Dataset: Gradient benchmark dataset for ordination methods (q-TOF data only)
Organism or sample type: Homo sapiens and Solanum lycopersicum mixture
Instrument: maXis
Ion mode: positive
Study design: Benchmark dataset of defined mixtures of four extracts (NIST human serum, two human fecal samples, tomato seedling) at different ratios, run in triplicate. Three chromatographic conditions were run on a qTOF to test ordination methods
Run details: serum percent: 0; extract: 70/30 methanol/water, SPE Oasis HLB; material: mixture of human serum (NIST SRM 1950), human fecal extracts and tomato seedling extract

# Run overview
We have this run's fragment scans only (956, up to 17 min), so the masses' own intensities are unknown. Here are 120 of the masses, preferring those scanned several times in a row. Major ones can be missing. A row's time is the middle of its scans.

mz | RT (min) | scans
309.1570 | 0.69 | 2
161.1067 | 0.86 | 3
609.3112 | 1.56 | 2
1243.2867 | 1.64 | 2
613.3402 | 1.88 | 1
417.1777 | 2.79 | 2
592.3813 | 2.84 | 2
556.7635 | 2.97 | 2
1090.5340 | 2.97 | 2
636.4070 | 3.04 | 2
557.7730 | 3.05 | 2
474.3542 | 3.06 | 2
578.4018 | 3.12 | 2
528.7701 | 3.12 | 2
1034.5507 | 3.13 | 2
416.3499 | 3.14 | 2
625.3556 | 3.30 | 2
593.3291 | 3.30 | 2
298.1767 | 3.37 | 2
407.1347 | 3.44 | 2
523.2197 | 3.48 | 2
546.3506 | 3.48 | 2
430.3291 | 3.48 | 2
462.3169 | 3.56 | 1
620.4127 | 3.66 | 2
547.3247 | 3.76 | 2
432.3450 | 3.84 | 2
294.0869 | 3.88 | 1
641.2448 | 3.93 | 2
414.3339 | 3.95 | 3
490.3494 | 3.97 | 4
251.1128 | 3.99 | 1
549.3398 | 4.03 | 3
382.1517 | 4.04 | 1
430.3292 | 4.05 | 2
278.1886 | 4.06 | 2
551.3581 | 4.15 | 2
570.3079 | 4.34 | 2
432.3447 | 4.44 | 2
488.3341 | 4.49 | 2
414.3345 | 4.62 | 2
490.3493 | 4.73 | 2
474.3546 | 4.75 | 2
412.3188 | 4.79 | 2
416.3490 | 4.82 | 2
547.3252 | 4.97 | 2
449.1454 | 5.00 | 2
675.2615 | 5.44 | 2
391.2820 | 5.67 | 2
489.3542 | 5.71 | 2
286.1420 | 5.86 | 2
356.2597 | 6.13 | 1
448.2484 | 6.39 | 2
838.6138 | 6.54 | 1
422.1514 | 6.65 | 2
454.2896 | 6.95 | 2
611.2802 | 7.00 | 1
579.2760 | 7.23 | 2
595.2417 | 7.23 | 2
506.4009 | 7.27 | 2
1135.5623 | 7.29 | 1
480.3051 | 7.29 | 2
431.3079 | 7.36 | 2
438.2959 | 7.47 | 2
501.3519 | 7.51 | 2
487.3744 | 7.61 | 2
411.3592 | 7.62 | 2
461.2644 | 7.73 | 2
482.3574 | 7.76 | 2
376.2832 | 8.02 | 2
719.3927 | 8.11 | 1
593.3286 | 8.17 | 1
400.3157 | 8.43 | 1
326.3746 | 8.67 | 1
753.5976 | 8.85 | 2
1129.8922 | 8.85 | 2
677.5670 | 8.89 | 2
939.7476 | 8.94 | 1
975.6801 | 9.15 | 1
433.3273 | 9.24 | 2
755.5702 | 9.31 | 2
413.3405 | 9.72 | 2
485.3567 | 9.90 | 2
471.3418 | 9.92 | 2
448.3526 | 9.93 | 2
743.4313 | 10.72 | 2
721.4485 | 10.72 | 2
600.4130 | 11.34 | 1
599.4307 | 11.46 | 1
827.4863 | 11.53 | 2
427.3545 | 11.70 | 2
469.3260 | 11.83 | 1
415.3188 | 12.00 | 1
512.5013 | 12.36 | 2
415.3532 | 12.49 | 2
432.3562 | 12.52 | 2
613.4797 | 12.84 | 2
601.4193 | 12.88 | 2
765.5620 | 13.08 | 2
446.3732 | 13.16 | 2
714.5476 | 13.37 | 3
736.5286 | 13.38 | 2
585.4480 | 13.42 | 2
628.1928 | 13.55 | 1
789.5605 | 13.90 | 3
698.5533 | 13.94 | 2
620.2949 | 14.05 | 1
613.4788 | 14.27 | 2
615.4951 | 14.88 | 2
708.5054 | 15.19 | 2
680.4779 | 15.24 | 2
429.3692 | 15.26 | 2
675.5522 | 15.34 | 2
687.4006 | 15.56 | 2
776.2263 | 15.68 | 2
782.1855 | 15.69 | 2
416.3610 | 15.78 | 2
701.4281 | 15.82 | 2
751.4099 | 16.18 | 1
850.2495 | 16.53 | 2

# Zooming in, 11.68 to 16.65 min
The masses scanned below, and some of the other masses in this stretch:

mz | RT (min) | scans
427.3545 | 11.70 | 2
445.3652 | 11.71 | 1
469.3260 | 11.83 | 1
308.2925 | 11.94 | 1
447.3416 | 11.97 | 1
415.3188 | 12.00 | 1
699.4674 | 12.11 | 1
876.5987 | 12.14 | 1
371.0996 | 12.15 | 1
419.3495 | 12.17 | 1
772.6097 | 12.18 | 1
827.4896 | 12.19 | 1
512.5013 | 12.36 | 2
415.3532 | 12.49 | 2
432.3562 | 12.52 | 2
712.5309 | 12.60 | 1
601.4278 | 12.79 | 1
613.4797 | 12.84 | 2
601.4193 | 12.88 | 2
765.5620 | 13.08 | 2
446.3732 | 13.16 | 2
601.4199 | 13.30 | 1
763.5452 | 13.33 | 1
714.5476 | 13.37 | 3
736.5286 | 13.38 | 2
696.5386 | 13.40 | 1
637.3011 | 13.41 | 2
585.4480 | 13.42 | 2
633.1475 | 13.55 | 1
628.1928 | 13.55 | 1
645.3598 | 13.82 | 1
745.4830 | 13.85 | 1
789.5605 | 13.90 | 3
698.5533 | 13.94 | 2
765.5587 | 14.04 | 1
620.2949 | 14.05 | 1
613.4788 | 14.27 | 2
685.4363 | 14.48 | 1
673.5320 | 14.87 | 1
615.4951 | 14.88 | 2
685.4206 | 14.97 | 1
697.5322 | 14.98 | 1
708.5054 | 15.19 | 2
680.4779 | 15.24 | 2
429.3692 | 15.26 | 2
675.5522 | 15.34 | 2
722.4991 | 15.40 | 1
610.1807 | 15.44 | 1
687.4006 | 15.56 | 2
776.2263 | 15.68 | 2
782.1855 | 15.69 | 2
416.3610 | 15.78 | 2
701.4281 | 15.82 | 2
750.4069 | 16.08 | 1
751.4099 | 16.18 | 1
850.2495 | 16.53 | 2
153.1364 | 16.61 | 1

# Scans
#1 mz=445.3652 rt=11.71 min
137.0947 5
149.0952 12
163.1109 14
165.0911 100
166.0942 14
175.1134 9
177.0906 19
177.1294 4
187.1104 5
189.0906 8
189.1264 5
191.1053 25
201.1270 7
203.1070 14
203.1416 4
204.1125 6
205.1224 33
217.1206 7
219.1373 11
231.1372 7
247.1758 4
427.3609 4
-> Composition C29H49O3+; not identified further. (p = 1.00).
Assigned peaks:
  149.0952: C10H13O+
  163.1109: C11H15O+
  165.0911: C10H13O2+
  177.0906: C11H13O2+
  187.1104: C13H15O+
  189.0906: C12H13O2+
  189.1264: C13H17O+
  191.1053: C12H15O2+
  201.1270: C14H17O+
  203.1070: C13H15O2+
  203.1416: C14H19O+
  205.1224: C13H17O2+
  219.1373: C14H19O2+
  231.1372: C15H19O2+
Candidates for C29H48O3 [M+H]+, with the chance of each:
  Cc1c(C)c2c(c(C)c1O)CC(=O)C(C)(CCCC(C)CCCC(C)CCCC(C)C)O2 (0.07)
  Cc1c(C)c2c(c(C)c1O)CCC(C)(CCCC(C)CCCC(C)CCCC(C)C=O)O2 (in silico) (0.05)
  something else (0.88)

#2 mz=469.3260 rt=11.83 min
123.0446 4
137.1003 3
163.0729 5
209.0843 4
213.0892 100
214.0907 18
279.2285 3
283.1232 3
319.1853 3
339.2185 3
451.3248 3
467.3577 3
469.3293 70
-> Composition C28H46NaO4+; not identified further. Another ion of the same compound would help confirm this. (p = 0.93).
Assigned peaks:
  163.0729: C8H12NaO2+
  213.0892: C12H14NaO2+
  469.3293: precursor

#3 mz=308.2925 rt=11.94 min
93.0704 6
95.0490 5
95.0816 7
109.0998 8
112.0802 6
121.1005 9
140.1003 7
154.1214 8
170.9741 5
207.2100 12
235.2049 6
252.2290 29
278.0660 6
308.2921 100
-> Low-mass fragments fit 121.1005 C9H13+, 95.0490 C6H7O+, 93.0704 C7H9+. No confident formula. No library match.

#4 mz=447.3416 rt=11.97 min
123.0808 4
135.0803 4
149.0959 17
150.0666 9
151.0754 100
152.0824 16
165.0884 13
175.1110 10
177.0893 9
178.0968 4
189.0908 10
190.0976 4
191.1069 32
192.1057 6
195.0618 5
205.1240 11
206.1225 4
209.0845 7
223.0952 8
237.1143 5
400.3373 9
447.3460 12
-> [M+H]+ of C28H46O4; a weak lead is 13'-Carboxy-gamma-tocopherol, Cc1c(O)cc2c(c1C)OC(C)(CCCC(C)CCCC(C)CCCC(C)C(=O)O)CC2 or something close to it. (p = 0.51).
Assigned peaks:
  123.0808: C8H11O+
  149.0959: C10H13O+
  151.0754: C9H11O2+
  152.0824: C9H12O2+•
  175.1110: C12H15O+
  189.0908: C12H13O2+
  191.1069: C12H15O2+
  223.0952: C12H15O4+
  447.3460: precursor
Candidates for C28H46O4 [M+H]+, with the chance of each:
  13'-Carboxy-gamma-tocopherol, Cc1c(O)cc2c(c1C)OC(C)(CCCC(C)CCCC(C)CCCC(C)C(=O)O)CC2 (0.47)
  CC1=C(C)C(=O)C(CCC(C)CCCC(C)CCCC(C)CCCC(C)C(=O)O)=CC1=O (0.11)
  COc1cc(C)c2c(c1)CCC(C)(CCCC(C)CCCC(C)CCCC(C)C(=O)O)O2 (0.03)
  something else (0.39)

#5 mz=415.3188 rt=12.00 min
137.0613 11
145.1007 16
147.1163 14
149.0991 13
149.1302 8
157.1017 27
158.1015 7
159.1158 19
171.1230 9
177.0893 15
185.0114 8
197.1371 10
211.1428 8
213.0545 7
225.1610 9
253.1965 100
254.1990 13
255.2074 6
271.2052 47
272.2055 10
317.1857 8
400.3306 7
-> Likely formula C27H42O3 ([M+H]+, ion C27H43O3+).

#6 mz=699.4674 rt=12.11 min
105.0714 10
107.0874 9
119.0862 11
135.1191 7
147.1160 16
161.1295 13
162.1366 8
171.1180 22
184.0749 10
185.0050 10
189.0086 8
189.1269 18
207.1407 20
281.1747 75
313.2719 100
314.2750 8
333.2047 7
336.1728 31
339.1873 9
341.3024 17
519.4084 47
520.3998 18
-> Neutral losses: C6H12O6 to 519.4084. Low-mass fragments fit 147.1160 C11H15+. No confident formula. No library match.

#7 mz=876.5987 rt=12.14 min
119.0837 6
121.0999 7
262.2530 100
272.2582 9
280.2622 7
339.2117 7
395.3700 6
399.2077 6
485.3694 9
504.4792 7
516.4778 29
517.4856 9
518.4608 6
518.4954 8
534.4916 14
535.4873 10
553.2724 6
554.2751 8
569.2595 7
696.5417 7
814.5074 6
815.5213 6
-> Tentatively the lipid Hex2Cer 34:2;O3 (C46H85NO14, [M+H]+). This scan alone may not settle the call. (p = 0.64).
Assigned peaks:
  262.2530: C18H32N+
  272.2582: C16H34NO2+
  280.2622: C18H34NO+
  339.2117: C26H27+
  516.4778: C34H62NO2+
  696.5417: C40H74NO8+

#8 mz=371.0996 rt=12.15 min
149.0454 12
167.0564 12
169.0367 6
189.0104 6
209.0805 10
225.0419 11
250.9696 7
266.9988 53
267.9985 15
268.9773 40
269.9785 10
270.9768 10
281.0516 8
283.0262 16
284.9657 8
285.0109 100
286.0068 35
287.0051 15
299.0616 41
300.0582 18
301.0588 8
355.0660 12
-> Reads as siloxane background ion. (p = 0.95)

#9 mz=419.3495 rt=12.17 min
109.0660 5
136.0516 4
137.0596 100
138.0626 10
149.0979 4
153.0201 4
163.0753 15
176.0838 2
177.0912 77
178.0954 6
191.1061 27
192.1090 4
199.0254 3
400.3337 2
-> [M+H]+ of C27H46O3; a weak lead is Cc1cc(O)cc2c1OC(C)(CCCC(C)CCCC(C)CCCC(C)CO)CC2 or something close to it. (p = 0.52). Likely class: Prenol lipids.
Assigned peaks:
  137.0596: C8H9O2+
  163.0753: C10H11O2+
  177.0912: C11H13O2+
  191.1061: C12H15O2+
Candidates for C27H46O3 [M+H]+, with the chance of each:
  Cc1cc(O)cc2c1OC(C)(CCCC(C)CCCC(C)CCCC(C)CO)CC2 (0.40)
  something else (0.60)

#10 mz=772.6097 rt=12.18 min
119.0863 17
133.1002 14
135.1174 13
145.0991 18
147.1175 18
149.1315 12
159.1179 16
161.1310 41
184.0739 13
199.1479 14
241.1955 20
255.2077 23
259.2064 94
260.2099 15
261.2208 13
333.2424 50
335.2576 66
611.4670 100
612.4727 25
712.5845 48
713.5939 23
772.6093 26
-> Low-mass fragments fit 149.1315 C11H17+, 133.1002 C10H13+. No confident formula. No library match.

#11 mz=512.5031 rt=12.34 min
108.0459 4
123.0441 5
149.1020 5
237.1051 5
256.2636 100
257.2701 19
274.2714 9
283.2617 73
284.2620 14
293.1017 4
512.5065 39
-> Composition C32H66NO3+; not identified further. (p = 0.99).
Assigned peaks:
  256.2636: C16H34NO+
  283.2617: C18H35O2+
  512.5065: precursor

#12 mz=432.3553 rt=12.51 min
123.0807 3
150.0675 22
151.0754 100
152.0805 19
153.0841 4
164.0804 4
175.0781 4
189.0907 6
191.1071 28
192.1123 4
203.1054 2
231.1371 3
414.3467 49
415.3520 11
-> Formula C26H45N3O2 ([M+H]+), rings plus double bonds: 6. No structure assigned.
Assigned peaks:
  150.0675: C9H10O2+•
  151.0754: C9H11O2+
  189.0907: C12H13O2+
  191.1071: C12H15O2+
  414.3467: C26H44N3O+

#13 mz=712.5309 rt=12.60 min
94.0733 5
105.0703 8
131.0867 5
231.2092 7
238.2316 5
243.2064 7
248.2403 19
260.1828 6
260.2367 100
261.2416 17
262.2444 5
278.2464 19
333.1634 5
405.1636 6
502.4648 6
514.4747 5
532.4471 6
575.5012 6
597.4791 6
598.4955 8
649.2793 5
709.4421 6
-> Composition C40H74NO9+; not identified further. (p = 0.90).
Assigned peaks:
  105.0703: C8H9+
  231.2092: C17H27+
  260.2367: C18H30N+
  278.2464: C18H32NO+
  575.5012: C37H67O4+

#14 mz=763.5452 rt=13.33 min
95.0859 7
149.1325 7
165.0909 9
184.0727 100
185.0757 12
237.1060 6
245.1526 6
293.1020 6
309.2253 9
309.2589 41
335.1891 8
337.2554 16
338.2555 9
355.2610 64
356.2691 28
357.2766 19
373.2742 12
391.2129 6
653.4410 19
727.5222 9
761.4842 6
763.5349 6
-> Low-mass fragments fit 149.1325 C11H17+, 95.0859 C7H11+. No confident formula. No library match.

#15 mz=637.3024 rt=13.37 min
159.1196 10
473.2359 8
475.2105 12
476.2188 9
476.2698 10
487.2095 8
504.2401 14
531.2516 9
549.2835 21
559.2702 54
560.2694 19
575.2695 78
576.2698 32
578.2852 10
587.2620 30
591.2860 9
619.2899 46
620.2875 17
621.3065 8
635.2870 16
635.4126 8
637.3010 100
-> C35H38FN8O3+ fits the precursor's mass; [M+H]+ of C35H37FN8O3. Structure not assigned.
Assigned peaks:
  560.2694: C34H33FN6O+•
  575.2695: C33H32FN8O+
  576.2698: C33H34N7O3+
  578.2852: C33H36N7O3+
  587.2620: C34H33N7O3+•
  619.2899: C35H36FN8O2+
  637.3010: precursor

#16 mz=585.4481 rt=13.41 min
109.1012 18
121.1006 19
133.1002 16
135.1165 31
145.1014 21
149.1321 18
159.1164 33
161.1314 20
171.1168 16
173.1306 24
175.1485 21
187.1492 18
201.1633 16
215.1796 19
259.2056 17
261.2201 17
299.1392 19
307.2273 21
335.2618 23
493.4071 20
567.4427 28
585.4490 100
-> Best ion formula, uncertain: C37H61O5+.
Assigned peaks:
  109.1012: C8H13+
  121.1006: C9H13+
  133.1002: C10H13+
  135.1165: C10H15+
  145.1014: C11H13+
  149.1321: C11H17+
  159.1164: C12H15+
  161.1314: C12H17+
  171.1168: C13H15+
  175.1485: C13H19+
  201.1633: C15H21+
  215.1796: C16H23+
  259.2056: C18H27O+
  261.2201: C18H29O+
  307.2273: C19H31O3+
  585.4490: precursor

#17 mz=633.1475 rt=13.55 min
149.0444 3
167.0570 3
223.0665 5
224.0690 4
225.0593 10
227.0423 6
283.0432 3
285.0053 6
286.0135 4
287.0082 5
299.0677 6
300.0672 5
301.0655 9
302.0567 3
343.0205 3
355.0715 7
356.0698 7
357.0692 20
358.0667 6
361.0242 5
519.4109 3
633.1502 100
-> No confident formula. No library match.

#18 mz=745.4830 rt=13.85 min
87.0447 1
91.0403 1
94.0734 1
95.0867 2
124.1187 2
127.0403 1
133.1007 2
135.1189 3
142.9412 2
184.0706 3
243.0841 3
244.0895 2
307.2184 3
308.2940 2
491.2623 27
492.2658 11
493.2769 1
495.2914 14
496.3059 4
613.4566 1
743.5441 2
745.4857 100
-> Low-mass fragments fit 133.1007 C10H13+, 87.0447 C4H7O2+. No confident formula. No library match.

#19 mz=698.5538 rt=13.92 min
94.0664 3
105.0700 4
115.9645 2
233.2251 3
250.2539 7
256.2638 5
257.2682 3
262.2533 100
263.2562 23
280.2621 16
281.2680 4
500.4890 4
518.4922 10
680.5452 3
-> Likely formula C40H75NO8 ([M+H]+, ion C40H76NO8+). (p = 0.98). Likely class: Sphingolipids.
Assigned peaks:
  256.2638: C16H34NO+
  262.2533: C18H32N+
  280.2621: C18H34NO+
  518.4922: C34H64NO2+

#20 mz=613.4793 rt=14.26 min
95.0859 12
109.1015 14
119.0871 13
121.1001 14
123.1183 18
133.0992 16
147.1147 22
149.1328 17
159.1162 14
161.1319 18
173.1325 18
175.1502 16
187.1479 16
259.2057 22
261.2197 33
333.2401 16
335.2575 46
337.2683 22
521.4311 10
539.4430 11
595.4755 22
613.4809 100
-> Likely formula C39H64O5 ([M+H]+, ion C39H65O5+). (p = 0.93).
Assigned peaks:
  95.0859: C7H11+
  109.1015: C8H13+
  121.1001: C9H13+
  149.1328: C11H17+
  159.1162: C12H15+
  161.1319: C12H17+
  173.1325: C13H17+
  187.1479: C14H19+
  259.2057: C18H27O+
  261.2197: C18H29O+
  333.2401: C21H33O3+
  335.2575: C21H35O3+
  539.4430: C36H59O3+
  613.4809: precursor

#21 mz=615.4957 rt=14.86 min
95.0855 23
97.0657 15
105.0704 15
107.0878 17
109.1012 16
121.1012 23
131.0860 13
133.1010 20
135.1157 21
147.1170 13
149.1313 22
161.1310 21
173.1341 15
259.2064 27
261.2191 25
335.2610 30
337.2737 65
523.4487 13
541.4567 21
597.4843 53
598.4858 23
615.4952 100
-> Likely formula C39H66O5 ([M+H]+, ion C39H67O5+). (p = 0.93).
Assigned peaks:
  95.0855: C7H11+
  105.0704: C8H9+
  109.1012: C8H13+
  121.1012: C9H13+
  131.0860: C10H11+
  133.1010: C10H13+
  135.1157: C10H15+
  147.1170: C11H15+
  149.1313: C11H17+
  259.2064: C18H27O+
  337.2737: C21H37O3+
  523.4487: C36H59O2+
  597.4843: C39H65O4+
  615.4952: precursor

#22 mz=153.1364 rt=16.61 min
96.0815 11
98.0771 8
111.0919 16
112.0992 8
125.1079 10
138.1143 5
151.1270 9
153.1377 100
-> Composition C9H17N2+; not identified further. (p = 0.92).
Assigned peaks:
  96.0815: C6H10N+
  111.0919: C6H11N2+
  125.1079: C7H13N2+
  153.1377: precursor

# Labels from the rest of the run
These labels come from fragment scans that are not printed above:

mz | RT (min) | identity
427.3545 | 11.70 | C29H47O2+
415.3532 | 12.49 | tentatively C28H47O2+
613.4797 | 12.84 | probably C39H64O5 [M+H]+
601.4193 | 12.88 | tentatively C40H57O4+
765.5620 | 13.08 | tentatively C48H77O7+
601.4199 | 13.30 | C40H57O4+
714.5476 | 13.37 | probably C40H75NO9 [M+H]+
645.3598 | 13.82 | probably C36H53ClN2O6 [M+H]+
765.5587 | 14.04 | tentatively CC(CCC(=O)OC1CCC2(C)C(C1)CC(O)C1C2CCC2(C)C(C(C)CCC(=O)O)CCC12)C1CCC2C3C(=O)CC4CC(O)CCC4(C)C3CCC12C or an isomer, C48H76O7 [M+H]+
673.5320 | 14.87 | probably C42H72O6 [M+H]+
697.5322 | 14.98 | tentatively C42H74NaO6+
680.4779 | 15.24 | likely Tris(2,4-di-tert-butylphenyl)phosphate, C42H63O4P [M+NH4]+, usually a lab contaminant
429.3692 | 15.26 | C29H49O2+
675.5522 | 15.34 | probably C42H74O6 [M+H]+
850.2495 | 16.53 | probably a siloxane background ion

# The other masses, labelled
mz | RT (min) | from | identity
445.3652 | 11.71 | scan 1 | C29H49O3+
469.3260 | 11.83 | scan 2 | probably C28H46NaO4+
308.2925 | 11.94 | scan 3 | no label
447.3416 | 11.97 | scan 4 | tentatively 13'-Carboxy-gamma-tocopherol or an isomer, C28H46O4 [M+H]+
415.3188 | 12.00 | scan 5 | probably C27H42O3 [M+H]+
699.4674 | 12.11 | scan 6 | no label
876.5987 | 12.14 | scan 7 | tentatively Hex2Cer 34:2;O3, C46H85NO14 [M+H]+
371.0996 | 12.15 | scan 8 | probably a siloxane background ion
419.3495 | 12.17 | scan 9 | tentatively Cc1cc(O)cc2c1OC(C)(CCCC(C)CCCC(C)CCCC(C)CO)CC2 or an isomer, C27H46O3 [M+H]+
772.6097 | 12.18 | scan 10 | no label
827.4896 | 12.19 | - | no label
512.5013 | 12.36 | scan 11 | C32H66NO3+
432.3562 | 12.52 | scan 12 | probably C26H45N3O2 [M+H]+
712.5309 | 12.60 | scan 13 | C40H74NO9+
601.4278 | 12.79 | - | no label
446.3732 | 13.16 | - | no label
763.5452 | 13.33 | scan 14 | no label
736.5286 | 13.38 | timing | probably [M+Na]+ of the molecule that gives 714.5476 (C40H75NO9)
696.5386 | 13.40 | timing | probably [M+H-H2O]+ of the molecule that gives 714.5476 (C40H75NO9)
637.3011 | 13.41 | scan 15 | probably C35H37FN8O3 [M+H]+
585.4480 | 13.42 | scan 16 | tentatively C37H61O5+
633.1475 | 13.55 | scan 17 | no label
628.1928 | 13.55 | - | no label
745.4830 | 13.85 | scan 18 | no label
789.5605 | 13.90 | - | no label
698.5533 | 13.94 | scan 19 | probably C40H75NO8 [M+H]+
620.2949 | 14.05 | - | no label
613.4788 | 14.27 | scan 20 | probably C39H64O5 [M+H]+
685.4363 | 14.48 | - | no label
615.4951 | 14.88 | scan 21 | probably C39H66O5 [M+H]+
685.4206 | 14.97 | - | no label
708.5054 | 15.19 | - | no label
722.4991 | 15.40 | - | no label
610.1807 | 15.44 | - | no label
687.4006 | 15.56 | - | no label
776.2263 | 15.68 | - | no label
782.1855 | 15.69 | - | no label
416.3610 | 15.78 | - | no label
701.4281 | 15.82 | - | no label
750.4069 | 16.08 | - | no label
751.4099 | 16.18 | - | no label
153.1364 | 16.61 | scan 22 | C9H17N2+

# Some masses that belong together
- At 13.37 min, 3 masses probably come from one molecule, C40H75NO9: 714.5476 [M+H]+, 736.5286 [M+Na]+ and 696.5386 [M+H-H2O]+.